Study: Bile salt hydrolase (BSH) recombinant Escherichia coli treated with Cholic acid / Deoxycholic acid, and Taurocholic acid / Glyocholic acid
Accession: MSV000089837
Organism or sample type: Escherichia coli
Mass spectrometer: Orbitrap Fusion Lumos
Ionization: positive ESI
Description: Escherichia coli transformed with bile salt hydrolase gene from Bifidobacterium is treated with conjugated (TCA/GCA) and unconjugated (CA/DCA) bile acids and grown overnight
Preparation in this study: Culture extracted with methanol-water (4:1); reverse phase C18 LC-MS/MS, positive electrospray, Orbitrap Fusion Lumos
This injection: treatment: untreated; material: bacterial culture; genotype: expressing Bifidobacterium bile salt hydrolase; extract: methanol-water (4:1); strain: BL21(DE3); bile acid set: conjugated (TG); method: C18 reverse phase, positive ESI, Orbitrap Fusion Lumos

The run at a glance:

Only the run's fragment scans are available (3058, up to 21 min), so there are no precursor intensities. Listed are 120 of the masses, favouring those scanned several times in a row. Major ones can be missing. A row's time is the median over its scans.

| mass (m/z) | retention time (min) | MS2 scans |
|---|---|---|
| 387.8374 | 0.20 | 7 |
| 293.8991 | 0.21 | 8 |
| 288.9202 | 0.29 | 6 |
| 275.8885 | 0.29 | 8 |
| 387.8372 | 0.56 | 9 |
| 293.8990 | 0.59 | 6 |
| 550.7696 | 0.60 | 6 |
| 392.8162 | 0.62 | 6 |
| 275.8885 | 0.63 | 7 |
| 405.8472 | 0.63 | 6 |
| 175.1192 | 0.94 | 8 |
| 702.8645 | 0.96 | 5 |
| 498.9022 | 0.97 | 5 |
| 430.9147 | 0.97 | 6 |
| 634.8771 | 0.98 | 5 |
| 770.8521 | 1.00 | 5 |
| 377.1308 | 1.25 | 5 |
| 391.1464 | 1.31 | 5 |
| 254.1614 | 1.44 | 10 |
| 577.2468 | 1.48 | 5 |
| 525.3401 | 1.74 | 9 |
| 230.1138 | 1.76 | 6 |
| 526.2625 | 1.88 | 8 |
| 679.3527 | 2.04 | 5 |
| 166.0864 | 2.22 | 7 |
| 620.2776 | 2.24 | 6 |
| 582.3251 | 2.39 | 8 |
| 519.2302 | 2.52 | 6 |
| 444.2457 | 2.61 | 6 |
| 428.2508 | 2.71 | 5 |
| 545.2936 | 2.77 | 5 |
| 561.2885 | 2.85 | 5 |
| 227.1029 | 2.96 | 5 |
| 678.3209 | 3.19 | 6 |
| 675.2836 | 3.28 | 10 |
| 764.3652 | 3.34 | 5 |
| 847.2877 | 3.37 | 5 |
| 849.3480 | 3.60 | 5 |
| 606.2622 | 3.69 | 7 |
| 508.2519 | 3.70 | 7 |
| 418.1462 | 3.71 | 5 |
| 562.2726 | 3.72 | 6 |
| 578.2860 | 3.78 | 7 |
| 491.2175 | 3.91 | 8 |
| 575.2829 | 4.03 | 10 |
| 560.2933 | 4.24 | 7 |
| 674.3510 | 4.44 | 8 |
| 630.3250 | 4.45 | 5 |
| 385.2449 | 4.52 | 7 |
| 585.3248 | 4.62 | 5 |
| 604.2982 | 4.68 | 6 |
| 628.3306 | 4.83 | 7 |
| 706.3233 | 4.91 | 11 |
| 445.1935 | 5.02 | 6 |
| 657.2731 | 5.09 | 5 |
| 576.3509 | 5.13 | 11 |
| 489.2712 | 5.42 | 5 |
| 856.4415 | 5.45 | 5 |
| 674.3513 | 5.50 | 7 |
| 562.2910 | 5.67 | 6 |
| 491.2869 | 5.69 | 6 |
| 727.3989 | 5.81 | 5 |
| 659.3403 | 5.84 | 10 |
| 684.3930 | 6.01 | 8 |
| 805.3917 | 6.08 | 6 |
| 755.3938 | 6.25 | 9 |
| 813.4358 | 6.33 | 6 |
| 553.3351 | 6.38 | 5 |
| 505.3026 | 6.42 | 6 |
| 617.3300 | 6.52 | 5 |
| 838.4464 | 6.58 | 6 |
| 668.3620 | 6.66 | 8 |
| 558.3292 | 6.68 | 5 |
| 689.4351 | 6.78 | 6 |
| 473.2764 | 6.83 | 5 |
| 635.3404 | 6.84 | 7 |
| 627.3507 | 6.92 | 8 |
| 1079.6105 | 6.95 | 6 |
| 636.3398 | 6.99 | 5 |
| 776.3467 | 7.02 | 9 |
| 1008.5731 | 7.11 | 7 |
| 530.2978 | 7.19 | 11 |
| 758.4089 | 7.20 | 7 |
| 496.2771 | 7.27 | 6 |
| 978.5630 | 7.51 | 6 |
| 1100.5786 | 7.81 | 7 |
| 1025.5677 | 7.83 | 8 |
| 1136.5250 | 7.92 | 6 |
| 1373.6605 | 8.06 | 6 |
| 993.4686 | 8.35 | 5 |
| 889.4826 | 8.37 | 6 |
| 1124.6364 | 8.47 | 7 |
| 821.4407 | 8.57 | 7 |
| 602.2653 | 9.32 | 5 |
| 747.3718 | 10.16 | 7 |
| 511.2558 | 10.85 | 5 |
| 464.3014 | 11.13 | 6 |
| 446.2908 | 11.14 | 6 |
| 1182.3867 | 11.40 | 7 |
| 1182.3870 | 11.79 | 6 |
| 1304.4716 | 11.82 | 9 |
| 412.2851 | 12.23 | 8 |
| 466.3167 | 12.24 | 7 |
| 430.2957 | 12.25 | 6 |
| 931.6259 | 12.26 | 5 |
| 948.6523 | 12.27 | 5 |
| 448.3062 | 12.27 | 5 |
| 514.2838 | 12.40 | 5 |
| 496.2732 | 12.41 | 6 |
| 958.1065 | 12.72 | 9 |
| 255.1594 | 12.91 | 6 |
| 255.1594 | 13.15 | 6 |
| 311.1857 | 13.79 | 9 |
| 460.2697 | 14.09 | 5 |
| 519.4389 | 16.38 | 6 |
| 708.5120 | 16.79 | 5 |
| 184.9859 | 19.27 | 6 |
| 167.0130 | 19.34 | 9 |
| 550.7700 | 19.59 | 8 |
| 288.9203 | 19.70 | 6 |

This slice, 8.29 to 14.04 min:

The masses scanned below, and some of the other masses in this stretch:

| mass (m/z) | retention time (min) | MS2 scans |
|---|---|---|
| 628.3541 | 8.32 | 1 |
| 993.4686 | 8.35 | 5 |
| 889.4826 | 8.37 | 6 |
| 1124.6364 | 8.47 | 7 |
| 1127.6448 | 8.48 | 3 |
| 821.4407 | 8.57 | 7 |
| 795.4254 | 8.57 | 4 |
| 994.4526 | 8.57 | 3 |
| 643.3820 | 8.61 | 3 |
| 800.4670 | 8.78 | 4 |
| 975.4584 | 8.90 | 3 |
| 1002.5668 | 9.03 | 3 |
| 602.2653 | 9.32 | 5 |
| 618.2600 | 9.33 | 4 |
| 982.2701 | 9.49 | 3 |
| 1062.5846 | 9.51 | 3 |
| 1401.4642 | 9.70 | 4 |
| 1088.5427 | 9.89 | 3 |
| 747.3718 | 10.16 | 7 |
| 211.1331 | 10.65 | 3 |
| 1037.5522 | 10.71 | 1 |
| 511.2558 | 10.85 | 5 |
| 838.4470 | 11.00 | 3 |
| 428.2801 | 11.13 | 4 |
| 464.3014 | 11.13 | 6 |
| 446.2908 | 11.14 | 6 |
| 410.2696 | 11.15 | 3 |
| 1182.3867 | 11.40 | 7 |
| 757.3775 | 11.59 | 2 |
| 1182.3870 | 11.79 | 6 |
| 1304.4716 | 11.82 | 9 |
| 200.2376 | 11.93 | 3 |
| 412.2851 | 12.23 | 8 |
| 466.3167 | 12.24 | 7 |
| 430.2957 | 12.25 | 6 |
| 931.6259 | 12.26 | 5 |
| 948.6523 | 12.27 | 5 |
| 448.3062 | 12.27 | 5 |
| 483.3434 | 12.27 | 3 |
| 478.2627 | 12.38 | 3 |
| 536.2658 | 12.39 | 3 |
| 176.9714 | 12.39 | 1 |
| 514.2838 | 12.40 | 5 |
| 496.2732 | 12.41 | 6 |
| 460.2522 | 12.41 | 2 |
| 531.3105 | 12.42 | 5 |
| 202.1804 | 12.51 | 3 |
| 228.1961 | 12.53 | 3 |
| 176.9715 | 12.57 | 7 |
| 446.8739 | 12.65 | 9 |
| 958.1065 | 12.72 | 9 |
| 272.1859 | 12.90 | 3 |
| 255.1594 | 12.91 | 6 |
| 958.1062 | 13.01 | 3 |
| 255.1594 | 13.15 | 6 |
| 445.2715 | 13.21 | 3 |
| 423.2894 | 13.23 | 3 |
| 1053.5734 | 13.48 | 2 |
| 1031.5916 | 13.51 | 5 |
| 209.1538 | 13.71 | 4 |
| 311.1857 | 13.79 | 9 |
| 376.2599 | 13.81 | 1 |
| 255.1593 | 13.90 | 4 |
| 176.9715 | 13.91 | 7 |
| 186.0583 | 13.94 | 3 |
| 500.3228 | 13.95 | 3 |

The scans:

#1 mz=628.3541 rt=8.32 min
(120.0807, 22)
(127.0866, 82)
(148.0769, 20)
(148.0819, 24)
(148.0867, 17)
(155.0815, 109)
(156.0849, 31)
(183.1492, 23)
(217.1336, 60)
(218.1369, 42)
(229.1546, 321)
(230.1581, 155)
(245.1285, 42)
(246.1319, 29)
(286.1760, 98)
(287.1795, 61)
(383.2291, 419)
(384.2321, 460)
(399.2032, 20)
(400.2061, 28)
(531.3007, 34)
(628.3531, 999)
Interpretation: Tentatively Isoleucine, L-prolyl-phenylalanyl-prolylglycyl-prolyl-, CCC(C)C(NC(=O)C1CCCN1C(=O)CNC(=O)C1CCCN1C(=O)C(Cc1ccccc1)NC(=O)C1CCCN1)C(=O)O or a related isomer (C32H46N6O7, [M+H]+). Class: Polypeptides. What was isolated is the M+1 isotope of that ion.

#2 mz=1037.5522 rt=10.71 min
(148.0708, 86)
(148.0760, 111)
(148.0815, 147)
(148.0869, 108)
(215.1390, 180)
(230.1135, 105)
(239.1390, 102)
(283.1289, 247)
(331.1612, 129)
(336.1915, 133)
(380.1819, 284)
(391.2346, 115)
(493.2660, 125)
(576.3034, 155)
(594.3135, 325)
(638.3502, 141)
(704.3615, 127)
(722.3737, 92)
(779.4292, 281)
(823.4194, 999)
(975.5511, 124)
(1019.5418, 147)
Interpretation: Neutral losses: H2O to 1019.5418.

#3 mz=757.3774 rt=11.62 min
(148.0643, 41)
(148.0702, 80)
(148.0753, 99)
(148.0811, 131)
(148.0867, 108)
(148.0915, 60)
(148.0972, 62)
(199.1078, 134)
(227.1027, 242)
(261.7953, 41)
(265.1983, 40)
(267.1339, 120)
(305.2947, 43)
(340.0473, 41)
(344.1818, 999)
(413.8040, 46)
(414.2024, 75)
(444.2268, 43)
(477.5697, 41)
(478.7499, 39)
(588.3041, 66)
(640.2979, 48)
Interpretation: Unassigned.

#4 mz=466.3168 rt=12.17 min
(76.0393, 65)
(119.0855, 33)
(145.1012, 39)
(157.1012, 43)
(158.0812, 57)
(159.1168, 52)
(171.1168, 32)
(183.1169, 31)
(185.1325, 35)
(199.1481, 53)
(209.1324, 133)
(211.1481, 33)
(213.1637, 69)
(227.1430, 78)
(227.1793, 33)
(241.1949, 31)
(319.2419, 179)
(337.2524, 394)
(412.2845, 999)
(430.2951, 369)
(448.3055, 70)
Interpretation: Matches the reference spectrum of glycocholic acid. Formula C26H43NO6, ion [M+H]+, structure CC(CCC(=O)NCC(=O)O)C1CCC2C3C(O)CC4CC(O)CCC4(C)C3CC(O)C12C. Stereochemistry is not determined.
Peak assignments: 448.3055 = C26H42NO5+; 430.2951 = C26H40NO4+; 412.2845 = C26H38NO3+; 337.2524 = C24H33O+; 319.2419 = C24H31+; 241.1949 = C18H25+; 227.1793 = C17H23+; 227.1430 = C16H19O+; 213.1637 = C16H21+; 211.1481 = C16H19+; 209.1324 = C16H17+; 199.1481 = C15H19+; 185.1325 = C14H17+; 183.1169 = C14H15+; 171.1168 = C13H15+; 159.1168 = C12H15+; 158.0812 = C7H12NO3+ from *C(C)CCC(=O)NCC(=O)O; 157.1012 = C12H13+; 145.1012 = C11H13+; 119.0855 = C9H11+; 76.0393 = C2H6NO2+

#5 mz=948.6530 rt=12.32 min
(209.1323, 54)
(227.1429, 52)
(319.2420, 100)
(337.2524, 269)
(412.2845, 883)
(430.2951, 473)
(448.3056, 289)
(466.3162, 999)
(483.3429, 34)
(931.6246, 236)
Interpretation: Comes out with scan 4, and the two masses fit one molecule, C26H43NO6, as [M+H]+ there and [2M+NH4]+ here. [2M+NH4]+ of C26H43NO6; best candidate, uncertain: glycocholic acid, CC(CCC(=O)NCC(=O)O)C1CCC2C3C(O)CC4CC(O)CCC4(C)C3CC(O)C12C. Another ion of the same compound would help confirm this.
Peak assignments: 931.6246 = C52H87N2O12+; 466.3162 = C26H44NO6+; 448.3056 = C26H42NO5+; 430.2951 = C26H40NO4+; 412.2845 = C26H38NO3+; 337.2524 = C24H33O+; 319.2420 = C24H31+; 227.1429 = C16H19O+; 209.1323 = C16H17+

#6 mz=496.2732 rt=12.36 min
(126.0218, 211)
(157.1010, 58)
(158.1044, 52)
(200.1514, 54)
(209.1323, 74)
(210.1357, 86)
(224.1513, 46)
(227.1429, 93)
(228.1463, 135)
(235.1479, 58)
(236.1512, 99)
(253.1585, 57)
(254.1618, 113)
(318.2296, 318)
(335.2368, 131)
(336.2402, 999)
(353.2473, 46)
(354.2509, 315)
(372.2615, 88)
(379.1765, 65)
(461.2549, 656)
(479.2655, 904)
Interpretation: Tentative composition C26H42NO6S+. May be an in-source fragment.

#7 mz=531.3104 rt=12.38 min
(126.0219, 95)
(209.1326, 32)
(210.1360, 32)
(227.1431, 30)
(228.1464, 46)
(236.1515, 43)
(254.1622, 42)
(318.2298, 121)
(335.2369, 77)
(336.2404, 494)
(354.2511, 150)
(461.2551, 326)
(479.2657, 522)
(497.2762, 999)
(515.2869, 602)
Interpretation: Likely formula C26H43NO7S ([M+NH4]+, ion C26H47N2O7S+).

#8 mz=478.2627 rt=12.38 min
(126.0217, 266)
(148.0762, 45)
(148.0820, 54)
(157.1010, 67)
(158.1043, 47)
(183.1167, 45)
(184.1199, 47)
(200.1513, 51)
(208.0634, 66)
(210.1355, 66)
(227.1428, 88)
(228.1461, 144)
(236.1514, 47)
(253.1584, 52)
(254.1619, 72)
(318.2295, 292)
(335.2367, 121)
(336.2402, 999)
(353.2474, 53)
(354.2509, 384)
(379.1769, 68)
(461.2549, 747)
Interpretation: Elutes with scan 7, and the two masses fit one molecule, C26H43NO7S, as [M+NH4]+ there and [M+H-2H2O]+ here. So this ion is probably C26H40NO5S+.

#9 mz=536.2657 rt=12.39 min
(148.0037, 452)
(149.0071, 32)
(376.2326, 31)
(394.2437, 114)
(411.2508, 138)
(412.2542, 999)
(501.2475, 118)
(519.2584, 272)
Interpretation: Appears at about the same time as scan 7, and the two masses fit one molecule, C26H43NO7S, as [M+NH4]+ there and [M+Na]+ here. So this ion is probably C26H43NNaO7S+.

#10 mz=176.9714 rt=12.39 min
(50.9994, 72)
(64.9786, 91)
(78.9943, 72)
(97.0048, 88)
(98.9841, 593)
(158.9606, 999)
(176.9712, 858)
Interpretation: [M+H]+ of CH6O6P2; best candidate, uncertain: Medronic acid, O=P(O)(O)CP(=O)(O)O.
Possible structures for CH6O6P2 [M+H]+ (probability): Medronic acid, O=P(O)(O)CP(=O)(O)O 65%; other 35%
Peak assignments: 176.9712 = CH7O6P2+ precursor; 158.9606 = CH5O5P2+; 97.0048 = CH6O3P+

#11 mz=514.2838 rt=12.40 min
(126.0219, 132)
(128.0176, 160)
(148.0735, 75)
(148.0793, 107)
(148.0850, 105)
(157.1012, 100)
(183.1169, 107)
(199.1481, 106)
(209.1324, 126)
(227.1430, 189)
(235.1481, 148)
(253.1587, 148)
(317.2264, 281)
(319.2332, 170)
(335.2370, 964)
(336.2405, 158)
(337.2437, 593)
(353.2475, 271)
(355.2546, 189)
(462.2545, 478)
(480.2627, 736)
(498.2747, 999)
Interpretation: Elutes with scan 7, and the two masses fit one molecule, C26H43NO7S, as [M+NH4]+ there and [M+H]+ here. That would make the ion C26H44NO7S+.
Peak assignments: 353.2475 = C24H33O2+; 337.2437 = C20H35NOS+•; 335.2370 = C24H31O+; 319.2332 = C20H33NS+•; 317.2264 = C24H29+; 253.1587 = C18H21O+; 235.1481 = C18H19+; 227.1430 = C16H19O+; 209.1324 = C16H17+; 199.1481 = C15H19+; 183.1169 = C14H15+; 157.1012 = C12H13+; 126.0219 = C2H8NO3S+

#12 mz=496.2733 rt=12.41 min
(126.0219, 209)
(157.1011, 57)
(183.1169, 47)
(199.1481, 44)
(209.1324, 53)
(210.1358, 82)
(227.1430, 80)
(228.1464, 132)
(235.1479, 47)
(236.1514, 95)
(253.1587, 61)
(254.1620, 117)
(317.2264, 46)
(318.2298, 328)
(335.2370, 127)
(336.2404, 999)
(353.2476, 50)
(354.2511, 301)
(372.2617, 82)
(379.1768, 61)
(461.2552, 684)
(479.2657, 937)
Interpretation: Elutes with scan 7, and together they fit one molecule, C26H43NO7S, as [M+NH4]+ there and [M+H-H2O]+ here. That would make the ion C26H42NO6S+.

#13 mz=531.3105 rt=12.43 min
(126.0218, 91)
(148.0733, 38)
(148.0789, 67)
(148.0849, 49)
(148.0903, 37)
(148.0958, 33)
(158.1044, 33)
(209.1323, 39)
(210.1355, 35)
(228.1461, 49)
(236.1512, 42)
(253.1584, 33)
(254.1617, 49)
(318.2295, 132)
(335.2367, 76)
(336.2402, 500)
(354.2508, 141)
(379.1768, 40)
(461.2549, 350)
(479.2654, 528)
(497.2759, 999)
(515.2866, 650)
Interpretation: Likely formula C26H43NO7S ([M+NH4]+, ion C26H47N2O7S+).

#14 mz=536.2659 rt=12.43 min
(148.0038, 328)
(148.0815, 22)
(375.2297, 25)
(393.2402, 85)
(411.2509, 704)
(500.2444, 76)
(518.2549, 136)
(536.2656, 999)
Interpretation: Comes out with scan 7, and together they fit one molecule, C26H43NO7S, as [M+NH4]+ there and [M+Na]+ here. Likely CC(CCC(=O)NCCS(=O)(=O)O)C1CCC2C3C(O)CC4CC(=O)CCC4(C)C3CC(O)C12C or a close isomer (C26H43NO7S, [M+Na]+).
Possible structures for C26H43NO7S [M+Na]+ (probability): CC(CCC(=O)NCCS(=O)(=O)O)C1CCC2C3C(O)CC4CC(=O)CCC4(C)C3CC(O)C12C 29%; other 71%
Peak assignments: 536.2656 = C26H43NNaO7S+ precursor; 518.2549 = C26H41NNaO6S+; 411.2509 = C24H36NaO4+

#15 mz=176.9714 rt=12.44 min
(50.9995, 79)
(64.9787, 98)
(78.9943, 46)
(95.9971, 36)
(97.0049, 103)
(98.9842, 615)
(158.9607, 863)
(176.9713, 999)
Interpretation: [M+H]+ of CH6O6P2; best candidate, uncertain: Medronic acid, O=P(O)(O)CP(=O)(O)O.
Possible structures for CH6O6P2 [M+H]+ (probability): Medronic acid, O=P(O)(O)CP(=O)(O)O 65%; other 35%
Peak assignments: 176.9713 = CH7O6P2+ precursor; 158.9607 = CH5O5P2+; 97.0049 = CH6O3P+

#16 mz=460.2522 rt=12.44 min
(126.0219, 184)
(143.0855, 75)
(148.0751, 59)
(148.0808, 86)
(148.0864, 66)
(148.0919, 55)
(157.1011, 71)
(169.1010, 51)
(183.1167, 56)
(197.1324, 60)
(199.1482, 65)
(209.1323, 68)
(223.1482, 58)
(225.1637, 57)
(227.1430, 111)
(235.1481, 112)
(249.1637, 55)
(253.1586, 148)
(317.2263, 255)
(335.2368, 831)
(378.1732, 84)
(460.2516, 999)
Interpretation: Tentative composition C26H38NO4S+. May be an in-source fragment.
Peak assignments: 460.2516 = C26H38NO4S+ precursor; 378.1732 = C20H28NO4S+; 335.2368 = C24H31O+; 317.2263 = C24H29+; 253.1586 = C18H21O+; 249.1637 = C19H21+; 235.1481 = C18H19+; 227.1430 = C16H19O+; 225.1637 = C17H21+; 223.1482 = C17H19+; 209.1323 = C16H17+; 199.1482 = C15H19+; 197.1324 = C15H17+; 183.1167 = C14H15+; 169.1010 = C13H13+; 157.1011 = C12H13+; 143.0855 = C11H11+; 126.0219 = C2H8NO3S+

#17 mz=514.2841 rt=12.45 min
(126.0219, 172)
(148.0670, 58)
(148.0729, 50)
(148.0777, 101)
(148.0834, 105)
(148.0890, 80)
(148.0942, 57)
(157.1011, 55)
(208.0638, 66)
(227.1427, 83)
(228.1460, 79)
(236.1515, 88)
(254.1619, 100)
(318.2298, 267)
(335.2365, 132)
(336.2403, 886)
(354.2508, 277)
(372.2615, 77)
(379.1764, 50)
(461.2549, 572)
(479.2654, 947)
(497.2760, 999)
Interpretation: Elutes with scan 14, and the two masses fit one molecule, C26H43NO7S, as [M+Na]+ there and [M+H]+ here. The ion is then C26H44NO7S+.

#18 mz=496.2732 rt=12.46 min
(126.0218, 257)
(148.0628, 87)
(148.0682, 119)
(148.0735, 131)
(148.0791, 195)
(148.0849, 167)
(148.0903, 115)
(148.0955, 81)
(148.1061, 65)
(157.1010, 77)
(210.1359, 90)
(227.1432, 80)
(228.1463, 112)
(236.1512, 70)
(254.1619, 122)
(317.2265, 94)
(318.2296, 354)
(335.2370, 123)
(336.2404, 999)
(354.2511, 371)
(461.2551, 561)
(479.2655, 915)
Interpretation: Elutes with scan 7, and together they fit one molecule, C26H43NO7S, as [M+NH4]+ there and [M+H-H2O]+ here. The ion is then C26H42NO6S+.

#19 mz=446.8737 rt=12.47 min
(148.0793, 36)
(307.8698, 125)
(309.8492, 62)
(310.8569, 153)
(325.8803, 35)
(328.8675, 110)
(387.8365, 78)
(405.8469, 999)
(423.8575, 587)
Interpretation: Likely inorganic or metal-containing ion.

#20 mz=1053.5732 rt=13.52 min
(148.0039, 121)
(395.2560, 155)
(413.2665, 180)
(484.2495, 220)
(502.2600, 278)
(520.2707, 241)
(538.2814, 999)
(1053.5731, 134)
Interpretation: Composition C52H90N2NaO14S2+; not identified further. Much of the strong signal is not assigned to this ion.

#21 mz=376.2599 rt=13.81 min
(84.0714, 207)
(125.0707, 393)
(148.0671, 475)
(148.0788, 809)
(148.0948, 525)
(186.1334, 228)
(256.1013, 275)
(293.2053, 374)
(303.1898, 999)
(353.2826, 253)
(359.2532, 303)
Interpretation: Tentative composition C21H34N3O3+. Another ion of the same compound would help confirm this. Much of the strong signal is not assigned to this ion.

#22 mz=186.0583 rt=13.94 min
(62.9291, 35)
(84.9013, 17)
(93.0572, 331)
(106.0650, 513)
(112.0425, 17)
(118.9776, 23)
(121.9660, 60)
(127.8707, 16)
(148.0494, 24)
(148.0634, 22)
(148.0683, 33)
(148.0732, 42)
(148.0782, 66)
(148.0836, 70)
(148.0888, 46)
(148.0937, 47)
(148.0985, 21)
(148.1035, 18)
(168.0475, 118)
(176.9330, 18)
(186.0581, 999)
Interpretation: Tentative composition C8H12NO2S+. This spectrum alone may not be enough to confirm it.
Peak assignments: 186.0581 = C8H12NO2S+ precursor; 168.0475 = C8H10NOS+; 106.0650 = C7H8N+; 93.0572 = C6H7N+•

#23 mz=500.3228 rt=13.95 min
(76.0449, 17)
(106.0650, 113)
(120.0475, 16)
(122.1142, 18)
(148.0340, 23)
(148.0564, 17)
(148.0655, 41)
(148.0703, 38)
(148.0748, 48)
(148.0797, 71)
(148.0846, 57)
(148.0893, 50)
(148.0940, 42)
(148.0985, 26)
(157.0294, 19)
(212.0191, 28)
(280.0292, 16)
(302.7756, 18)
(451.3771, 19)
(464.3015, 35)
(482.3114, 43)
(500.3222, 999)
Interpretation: Neutral losses: H2O to 482.3114, 2 H2O to 464.3015. By mass alone: 106.0650 C7H8N+.

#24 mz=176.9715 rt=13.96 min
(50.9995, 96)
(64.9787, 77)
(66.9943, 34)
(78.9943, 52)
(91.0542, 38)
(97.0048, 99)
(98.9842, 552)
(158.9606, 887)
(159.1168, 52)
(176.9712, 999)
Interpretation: [M+H]+ of CH6O6P2; best candidate, uncertain: Medronic acid, O=P(O)(O)CP(=O)(O)O.
Possible structures for CH6O6P2 [M+H]+ (probability): Medronic acid, O=P(O)(O)CP(=O)(O)O 64%; other 36%
Peak assignments: 176.9712 = CH7O6P2+ precursor; 158.9606 = CH5O5P2+; 97.0048 = CH6O3P+

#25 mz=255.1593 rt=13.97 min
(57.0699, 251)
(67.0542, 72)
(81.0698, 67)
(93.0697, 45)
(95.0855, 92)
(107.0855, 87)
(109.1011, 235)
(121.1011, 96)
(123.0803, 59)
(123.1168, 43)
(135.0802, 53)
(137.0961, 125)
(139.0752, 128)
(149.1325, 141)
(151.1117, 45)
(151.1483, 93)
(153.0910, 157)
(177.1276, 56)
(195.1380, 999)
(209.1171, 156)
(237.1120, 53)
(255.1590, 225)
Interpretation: Likely formula C14H22O4 ([M+H]+, ion C14H23O4+).
Peak assignments: 255.1590 = C14H23O4+ precursor; 209.1171 = C12H17O3+; 195.1380 = C12H19O2+; 177.1276 = C12H17O+; 153.0910 = C9H13O2+; 151.1483 = C11H19+; 151.1117 = C10H15O+; 149.1325 = C11H17+; 139.0752 = C8H11O2+; 137.0961 = C9H13O+; 135.0802 = C9H11O+; 123.1168 = C9H15+; 123.0803 = C8H11O+; 121.1011 = C9H13+; 109.1011 = C8H13+; 107.0855 = C8H11+; 95.0855 = C7H11+; 93.0697 = C7H9+; 81.0698 = C6H9+; 67.0542 = C5H7+; 57.0699 = C4H9+

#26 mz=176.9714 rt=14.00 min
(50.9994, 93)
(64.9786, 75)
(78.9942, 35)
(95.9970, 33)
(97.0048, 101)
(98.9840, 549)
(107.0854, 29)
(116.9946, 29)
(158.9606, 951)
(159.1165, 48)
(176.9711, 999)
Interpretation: [M+H]+ of CH6O6P2; best candidate, uncertain: Medronic acid, O=P(O)(O)CP(=O)(O)O.
Possible structures for CH6O6P2 [M+H]+ (probability): Medronic acid, O=P(O)(O)CP(=O)(O)O 64%; other 36%
Peak assignments: 176.9711 = CH7O6P2+ precursor; 158.9606 = CH5O5P2+; 97.0048 = CH6O3P+

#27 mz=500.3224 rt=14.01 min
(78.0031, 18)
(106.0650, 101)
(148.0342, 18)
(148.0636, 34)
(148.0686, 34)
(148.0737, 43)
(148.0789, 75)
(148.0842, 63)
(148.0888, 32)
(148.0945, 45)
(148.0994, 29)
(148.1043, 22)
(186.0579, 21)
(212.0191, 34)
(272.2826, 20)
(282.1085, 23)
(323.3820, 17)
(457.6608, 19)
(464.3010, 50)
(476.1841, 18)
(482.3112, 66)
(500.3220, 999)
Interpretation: Neutral losses: H2O to 482.3112, 2 H2O to 464.3010. By mass alone: 106.0650 C7H8N+.

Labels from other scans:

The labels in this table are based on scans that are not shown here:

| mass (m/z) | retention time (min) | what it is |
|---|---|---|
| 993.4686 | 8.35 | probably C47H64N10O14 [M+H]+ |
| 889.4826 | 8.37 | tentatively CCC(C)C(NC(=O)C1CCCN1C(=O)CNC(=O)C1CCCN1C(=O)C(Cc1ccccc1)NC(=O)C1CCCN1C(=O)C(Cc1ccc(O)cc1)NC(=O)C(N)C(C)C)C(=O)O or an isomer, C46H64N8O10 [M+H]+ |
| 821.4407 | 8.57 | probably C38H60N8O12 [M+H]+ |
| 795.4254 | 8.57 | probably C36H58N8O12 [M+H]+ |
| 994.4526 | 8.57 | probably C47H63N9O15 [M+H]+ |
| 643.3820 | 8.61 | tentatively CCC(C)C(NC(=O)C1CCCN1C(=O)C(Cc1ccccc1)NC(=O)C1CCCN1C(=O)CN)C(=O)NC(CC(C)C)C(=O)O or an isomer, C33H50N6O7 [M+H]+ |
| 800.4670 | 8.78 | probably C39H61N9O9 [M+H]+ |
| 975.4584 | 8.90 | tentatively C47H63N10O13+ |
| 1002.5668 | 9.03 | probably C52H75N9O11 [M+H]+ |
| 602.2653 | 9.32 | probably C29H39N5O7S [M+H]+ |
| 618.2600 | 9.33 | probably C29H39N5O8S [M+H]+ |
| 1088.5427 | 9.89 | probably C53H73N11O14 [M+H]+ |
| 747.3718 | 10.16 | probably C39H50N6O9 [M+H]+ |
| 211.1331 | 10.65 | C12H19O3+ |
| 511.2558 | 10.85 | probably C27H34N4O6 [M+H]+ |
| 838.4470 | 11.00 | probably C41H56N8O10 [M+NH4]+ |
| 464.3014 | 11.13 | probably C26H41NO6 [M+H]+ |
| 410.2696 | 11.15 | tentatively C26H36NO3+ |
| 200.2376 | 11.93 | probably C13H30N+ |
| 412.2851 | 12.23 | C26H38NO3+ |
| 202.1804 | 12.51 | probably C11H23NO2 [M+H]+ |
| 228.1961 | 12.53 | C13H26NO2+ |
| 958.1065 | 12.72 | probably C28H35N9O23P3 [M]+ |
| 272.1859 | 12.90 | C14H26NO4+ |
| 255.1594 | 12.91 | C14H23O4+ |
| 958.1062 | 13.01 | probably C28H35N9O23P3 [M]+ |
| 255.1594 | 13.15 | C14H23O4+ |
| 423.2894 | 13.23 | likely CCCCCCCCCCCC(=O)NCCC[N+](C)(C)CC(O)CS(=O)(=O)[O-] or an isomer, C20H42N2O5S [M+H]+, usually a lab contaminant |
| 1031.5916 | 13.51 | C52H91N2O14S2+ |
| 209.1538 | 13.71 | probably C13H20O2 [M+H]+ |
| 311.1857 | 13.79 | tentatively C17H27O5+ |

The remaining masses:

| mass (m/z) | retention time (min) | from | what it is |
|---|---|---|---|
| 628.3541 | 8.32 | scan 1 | perhaps an isotope peak of C32H47N6O7+ |
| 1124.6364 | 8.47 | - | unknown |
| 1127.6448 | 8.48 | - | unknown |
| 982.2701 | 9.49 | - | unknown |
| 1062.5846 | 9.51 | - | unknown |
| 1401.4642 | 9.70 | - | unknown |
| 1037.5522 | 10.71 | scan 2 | unknown |
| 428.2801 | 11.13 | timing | probably [M+H-2H2O]+ of the molecule that gives 464.3014 (C26H41NO6) |
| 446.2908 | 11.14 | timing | probably [M+H-H2O]+ of the molecule that gives 464.3014 (C26H41NO6) |
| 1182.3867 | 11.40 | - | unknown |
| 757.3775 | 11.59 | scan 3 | unknown |
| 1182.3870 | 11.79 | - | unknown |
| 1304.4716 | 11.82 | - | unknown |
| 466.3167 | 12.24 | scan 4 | putatively glycocholic acid, C26H43NO6 [M+H]+ |
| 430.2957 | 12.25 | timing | probably [M+H-2H2O]+ of the molecule that gives 466.3167 (putatively glycocholic acid) |
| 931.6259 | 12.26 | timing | probably [2M+H]+ of the molecule that gives 466.3167 (putatively glycocholic acid) |
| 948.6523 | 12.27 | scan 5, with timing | probably [2M+NH4]+ of the molecule that gives 466.3167 (putatively glycocholic acid) |
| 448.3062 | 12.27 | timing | probably [M+H-H2O]+ of the molecule that gives 466.3167 (putatively glycocholic acid) |
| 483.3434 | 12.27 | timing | probably [M+NH4]+ of the molecule that gives 466.3167 (putatively glycocholic acid) |
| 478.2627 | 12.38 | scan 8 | tentatively C26H40NO5S+ (the spectrum may be mixed) |
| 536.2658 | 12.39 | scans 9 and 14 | likely CC(CCC(=O)NCCS(=O)(=O)O)C1CCC2C3C(O)CC4CC(=O)CCC4(C)C3CC(O)C12C or an isomer, C26H43NO7S [M+Na]+ |
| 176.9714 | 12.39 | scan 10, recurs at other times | tentatively Medronic acid, CH6O6P2 [M+H]+ (perhaps background, or a peak's tail) |
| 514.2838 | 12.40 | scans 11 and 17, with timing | probably [M+H]+ of the molecule that gives 536.2658 (C26H43NO7S) |
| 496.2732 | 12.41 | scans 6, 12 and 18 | tentatively C26H42NO6S+ |
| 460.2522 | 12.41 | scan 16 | tentatively C26H38NO4S+ |
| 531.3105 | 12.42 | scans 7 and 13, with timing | probably [M+NH4]+ of the molecule that gives 536.2658 (C26H43NO7S) |
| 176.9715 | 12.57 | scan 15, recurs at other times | tentatively Medronic acid, CH6O6P2 [M+H]+ (perhaps background, or a peak's tail) |
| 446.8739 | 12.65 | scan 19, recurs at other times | probably an inorganic or metal-containing ion (perhaps background, or a peak's tail) |
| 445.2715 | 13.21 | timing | probably [M+Na]+ of the molecule that gives 423.2894 (C20H42N2O5S), usually a lab contaminant |
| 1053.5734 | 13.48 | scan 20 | probably C52H90N2NaO14S2+ (the spectrum may be mixed) |
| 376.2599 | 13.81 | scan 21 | tentatively C21H34N3O3+ (the spectrum may be mixed) |
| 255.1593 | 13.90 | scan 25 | probably C14H22O4 [M+H]+ |
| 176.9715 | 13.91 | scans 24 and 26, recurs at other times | tentatively Medronic acid, CH6O6P2 [M+H]+ (perhaps background, or a peak's tail) |
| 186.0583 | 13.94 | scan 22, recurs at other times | tentatively C8H12NO2S+ (perhaps background, or a peak's tail) |
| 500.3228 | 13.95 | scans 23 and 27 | unknown |

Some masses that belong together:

- At 11.13 min, 3 masses probably come from one molecule, C26H41NO6: 464.3014 [M+H]+, 446.2908 [M+H-H2O]+ and 428.2801 [M+H-2H2O]+.
- At 12.24 min, 6 masses probably come from one molecule, putatively glycocholic acid (C26H43NO6): 466.3167 [M+H]+, 483.3434 [M+NH4]+, 448.3062 [M+H-H2O]+, 430.2957 [M+H-2H2O]+, 931.6259 [2M+H]+ and 948.6523 [2M+NH4]+.
- At 12.39 min, 3 masses probably come from one molecule, likely CC(CCC(=O)NCCS(=O)(=O)O)C1CCC2C3C(O)CC4CC(=O)CCC4(C)C3CC(O)C12C or an isomer (C26H43NO7S): 536.2658 [M+Na]+, 514.2838 [M+H]+ and 531.3105 [M+NH4]+.
- At 13.23 min, 2 masses probably come from one molecule, likely CCCCCCCCCCCC(=O)NCCC[N+](C)(C)CC(O)CS(=O)(=O)[O-] or an isomer (C20H42N2O5S), usually a lab contaminant: 423.2894 [M+H]+ and 445.2715 [M+Na]+.